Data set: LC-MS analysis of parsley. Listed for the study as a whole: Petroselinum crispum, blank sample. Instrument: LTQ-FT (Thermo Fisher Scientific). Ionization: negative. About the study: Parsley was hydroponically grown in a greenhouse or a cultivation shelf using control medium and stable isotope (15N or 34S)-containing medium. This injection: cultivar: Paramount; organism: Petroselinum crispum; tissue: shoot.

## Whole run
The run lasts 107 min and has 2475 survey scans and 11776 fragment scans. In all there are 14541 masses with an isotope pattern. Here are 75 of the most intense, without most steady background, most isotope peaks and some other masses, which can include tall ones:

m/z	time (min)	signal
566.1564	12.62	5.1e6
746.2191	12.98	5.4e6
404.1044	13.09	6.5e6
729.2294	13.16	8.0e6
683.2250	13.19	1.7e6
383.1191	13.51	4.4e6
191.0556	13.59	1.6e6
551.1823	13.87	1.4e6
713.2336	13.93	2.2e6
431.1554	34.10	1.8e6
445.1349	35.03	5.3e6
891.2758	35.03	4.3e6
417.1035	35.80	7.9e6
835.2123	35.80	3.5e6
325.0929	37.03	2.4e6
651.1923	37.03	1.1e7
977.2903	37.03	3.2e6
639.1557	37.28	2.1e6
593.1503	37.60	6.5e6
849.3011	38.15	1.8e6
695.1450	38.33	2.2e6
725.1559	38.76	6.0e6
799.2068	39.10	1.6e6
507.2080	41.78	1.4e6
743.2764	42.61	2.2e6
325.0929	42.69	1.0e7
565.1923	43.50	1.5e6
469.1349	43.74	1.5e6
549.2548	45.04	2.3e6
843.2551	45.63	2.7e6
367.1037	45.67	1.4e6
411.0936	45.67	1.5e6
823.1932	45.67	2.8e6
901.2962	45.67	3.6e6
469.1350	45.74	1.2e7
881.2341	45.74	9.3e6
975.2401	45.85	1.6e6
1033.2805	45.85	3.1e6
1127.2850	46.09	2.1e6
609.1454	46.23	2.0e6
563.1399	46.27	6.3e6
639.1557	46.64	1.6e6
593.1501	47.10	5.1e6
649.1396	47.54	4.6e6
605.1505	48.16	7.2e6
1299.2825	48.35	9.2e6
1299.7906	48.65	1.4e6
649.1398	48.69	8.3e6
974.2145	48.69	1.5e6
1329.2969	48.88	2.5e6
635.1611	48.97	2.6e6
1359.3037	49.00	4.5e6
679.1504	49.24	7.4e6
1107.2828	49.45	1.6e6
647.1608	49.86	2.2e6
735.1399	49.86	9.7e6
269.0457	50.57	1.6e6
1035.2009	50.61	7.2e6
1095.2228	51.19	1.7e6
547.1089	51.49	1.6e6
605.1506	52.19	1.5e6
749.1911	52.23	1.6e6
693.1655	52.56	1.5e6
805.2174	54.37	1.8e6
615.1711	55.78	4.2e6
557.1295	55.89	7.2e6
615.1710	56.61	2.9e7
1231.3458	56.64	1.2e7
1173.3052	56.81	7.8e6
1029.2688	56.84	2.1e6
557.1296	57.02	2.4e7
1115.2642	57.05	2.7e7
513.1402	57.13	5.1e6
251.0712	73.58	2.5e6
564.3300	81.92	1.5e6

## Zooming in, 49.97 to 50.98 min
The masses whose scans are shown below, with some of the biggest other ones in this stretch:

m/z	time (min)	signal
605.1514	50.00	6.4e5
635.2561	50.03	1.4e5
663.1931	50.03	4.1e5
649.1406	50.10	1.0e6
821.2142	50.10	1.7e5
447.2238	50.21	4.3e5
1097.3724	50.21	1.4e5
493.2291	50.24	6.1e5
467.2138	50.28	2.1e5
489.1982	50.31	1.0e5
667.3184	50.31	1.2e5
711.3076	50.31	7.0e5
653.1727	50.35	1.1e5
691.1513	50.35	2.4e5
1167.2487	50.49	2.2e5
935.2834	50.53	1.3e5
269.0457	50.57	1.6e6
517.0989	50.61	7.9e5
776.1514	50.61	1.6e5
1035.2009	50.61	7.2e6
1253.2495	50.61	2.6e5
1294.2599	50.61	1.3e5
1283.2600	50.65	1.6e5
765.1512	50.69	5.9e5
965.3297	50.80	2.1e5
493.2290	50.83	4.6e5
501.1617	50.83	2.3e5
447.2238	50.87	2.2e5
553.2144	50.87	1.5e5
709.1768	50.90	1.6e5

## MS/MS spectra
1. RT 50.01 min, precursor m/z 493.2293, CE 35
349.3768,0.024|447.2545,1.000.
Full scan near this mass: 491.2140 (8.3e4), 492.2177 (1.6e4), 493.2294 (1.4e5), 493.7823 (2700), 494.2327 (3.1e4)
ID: Tentative composition C22H37O12-. This scan alone may not settle the call. Some main peaks are unassigned, so the spectrum may be mixed.

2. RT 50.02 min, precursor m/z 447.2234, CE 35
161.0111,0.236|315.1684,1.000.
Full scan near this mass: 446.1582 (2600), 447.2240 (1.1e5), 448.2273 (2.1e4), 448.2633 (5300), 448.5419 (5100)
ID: Tentative composition C21H35O10-. Another ion of the same compound would help confirm this.

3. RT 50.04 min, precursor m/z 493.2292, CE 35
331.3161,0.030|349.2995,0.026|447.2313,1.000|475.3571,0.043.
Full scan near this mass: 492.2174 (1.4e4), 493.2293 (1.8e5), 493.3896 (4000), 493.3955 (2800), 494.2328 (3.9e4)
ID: Tentative composition C22H37O12-. Some main peaks are unassigned, so the spectrum may be mixed.

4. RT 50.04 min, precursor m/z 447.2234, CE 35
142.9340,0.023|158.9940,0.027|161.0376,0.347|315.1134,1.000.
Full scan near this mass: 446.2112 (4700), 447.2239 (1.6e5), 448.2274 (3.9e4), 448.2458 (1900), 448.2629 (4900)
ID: Tentative composition C21H35O10-. Another ion of the same compound would help confirm this. Some main peaks are unassigned, so the spectrum may be mixed.

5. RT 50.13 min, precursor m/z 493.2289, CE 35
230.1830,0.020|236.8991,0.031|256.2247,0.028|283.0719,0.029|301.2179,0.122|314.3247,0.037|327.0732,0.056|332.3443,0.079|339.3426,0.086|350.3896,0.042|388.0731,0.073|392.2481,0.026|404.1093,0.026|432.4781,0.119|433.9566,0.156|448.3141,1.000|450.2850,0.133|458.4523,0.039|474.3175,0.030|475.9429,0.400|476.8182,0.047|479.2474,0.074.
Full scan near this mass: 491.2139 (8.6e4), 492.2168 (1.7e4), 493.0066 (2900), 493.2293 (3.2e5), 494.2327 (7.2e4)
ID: Tentative composition C22H37O12-. This scan alone may not settle the call. Some main peaks are unassigned, so the spectrum may be mixed.

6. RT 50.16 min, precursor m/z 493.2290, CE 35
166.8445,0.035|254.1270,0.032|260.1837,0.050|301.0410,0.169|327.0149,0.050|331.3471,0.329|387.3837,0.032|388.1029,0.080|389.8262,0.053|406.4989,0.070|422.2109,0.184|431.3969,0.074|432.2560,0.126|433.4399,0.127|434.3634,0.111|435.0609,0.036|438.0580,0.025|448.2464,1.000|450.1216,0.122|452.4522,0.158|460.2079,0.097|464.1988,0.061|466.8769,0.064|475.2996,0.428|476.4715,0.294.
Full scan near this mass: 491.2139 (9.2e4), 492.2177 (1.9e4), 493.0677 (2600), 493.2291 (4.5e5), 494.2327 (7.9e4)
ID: Tentative composition C22H37O12-. This scan alone may not settle the call. Some main peaks are unassigned, so the spectrum may be mixed.

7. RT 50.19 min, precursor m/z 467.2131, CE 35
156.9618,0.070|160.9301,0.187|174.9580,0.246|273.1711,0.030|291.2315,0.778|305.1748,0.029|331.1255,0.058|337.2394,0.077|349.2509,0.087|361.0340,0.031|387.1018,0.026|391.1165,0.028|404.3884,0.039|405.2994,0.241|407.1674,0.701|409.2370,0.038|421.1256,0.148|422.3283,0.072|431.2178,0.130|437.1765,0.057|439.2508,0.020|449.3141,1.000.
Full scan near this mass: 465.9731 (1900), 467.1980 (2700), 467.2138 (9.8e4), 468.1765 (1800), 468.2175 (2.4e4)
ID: Tentative composition C20H35O12-. Some main peaks are unassigned, so the spectrum may be mixed.

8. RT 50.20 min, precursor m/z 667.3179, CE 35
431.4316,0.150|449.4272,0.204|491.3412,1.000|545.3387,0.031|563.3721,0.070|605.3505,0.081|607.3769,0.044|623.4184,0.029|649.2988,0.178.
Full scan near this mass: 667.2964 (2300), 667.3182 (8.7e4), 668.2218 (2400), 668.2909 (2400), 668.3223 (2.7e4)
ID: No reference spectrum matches. Ranked ion formulas (unconfirmed): C25H56N4O10PS2-, score 0.17.

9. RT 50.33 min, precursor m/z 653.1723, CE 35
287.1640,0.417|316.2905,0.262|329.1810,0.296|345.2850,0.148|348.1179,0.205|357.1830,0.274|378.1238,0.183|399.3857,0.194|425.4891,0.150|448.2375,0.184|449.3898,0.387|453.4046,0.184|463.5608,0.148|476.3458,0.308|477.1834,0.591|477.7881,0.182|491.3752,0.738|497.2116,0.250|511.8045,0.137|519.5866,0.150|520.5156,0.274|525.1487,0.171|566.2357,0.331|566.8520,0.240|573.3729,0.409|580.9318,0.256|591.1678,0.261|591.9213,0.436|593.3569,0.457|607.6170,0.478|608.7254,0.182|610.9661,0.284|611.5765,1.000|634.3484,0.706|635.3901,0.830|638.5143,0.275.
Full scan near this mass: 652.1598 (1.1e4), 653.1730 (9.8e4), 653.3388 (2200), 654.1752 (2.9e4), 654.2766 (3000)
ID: Tentative composition C29H33O17-. Some main peaks are unassigned, so the spectrum may be mixed.

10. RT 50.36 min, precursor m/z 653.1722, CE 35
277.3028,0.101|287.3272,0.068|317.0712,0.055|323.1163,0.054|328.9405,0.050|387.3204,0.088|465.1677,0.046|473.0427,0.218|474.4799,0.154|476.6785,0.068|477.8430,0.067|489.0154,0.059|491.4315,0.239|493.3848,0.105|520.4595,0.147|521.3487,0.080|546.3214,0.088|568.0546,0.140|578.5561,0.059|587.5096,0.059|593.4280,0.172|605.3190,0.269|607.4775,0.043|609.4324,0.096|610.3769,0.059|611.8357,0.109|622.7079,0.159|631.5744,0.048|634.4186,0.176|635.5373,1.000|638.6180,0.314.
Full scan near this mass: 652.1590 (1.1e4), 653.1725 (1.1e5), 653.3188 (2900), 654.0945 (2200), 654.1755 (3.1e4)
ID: Tentative composition C29H33O17-. Some main peaks are unassigned, so the spectrum may be mixed.

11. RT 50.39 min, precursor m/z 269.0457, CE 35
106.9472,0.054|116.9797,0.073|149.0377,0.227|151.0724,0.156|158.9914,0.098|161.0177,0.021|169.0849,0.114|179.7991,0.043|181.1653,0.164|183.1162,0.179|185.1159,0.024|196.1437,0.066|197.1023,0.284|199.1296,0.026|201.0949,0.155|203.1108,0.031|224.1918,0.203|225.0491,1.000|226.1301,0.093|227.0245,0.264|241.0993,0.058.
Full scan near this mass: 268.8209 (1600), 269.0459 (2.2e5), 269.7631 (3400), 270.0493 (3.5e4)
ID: Tentative composition C15H9O5-. This scan alone may not settle the call. Some main peaks are unassigned, so the spectrum may be mixed.

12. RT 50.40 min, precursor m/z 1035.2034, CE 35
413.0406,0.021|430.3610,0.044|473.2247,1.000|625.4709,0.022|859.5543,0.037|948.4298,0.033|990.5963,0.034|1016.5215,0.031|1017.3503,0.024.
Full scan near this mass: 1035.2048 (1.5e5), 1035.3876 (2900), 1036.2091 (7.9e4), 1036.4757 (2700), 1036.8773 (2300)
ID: Tentative composition C48H43O26-. This scan alone may not settle the call.

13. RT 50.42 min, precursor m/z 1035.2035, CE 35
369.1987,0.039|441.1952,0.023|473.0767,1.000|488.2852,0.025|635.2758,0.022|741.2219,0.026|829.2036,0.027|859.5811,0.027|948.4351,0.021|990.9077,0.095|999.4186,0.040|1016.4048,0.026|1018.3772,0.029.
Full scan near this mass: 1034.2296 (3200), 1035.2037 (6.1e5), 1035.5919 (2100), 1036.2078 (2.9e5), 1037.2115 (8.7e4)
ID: Tentative composition C48H43O26-. (p = 0.67).
Peak formulas, by exact mass:
  473.0767 C15H21O17-

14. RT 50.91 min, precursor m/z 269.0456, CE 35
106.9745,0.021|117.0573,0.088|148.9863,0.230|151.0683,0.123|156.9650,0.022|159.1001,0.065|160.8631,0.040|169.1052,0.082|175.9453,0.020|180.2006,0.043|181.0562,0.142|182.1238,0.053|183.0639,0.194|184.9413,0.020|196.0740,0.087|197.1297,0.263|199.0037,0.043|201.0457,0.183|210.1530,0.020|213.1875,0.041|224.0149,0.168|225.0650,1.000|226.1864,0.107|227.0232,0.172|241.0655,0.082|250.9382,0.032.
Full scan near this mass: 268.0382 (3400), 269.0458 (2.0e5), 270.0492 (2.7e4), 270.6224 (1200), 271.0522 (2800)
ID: Tentative composition C15H9O5-. This scan alone may not settle the call. Some main peaks are unassigned, so the spectrum may be mixed.

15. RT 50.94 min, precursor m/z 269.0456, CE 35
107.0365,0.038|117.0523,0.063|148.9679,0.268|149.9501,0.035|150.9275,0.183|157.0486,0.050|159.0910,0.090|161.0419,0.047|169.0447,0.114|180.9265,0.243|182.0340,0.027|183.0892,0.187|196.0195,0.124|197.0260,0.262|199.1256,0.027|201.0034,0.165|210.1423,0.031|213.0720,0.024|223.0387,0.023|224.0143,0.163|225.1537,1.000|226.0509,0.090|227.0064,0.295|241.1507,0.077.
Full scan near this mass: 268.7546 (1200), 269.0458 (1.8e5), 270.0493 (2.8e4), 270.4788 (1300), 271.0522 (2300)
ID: Tentative composition C15H9O5-.

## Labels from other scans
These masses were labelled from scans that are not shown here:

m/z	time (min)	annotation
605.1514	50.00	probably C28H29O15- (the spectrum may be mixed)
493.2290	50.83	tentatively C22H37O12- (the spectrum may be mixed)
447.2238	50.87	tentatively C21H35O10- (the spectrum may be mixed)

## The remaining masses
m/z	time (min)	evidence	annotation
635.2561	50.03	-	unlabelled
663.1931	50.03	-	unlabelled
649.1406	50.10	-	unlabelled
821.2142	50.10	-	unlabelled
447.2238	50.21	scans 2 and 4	tentatively C21H35O10-
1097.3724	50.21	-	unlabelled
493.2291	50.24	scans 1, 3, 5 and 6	tentatively C22H37O12- (the spectrum may be mixed)
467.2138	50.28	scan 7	tentatively C20H35O12- (the spectrum may be mixed)
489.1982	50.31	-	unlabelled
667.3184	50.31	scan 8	unlabelled
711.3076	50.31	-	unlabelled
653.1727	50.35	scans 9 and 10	tentatively C29H33O17- (the spectrum may be mixed)
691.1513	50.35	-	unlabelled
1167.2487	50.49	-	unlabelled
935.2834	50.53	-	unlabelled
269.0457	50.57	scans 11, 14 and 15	tentatively C15H9O5- (the spectrum may be mixed)
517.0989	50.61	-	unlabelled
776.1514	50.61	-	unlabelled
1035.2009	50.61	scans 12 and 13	tentatively C48H43O26-
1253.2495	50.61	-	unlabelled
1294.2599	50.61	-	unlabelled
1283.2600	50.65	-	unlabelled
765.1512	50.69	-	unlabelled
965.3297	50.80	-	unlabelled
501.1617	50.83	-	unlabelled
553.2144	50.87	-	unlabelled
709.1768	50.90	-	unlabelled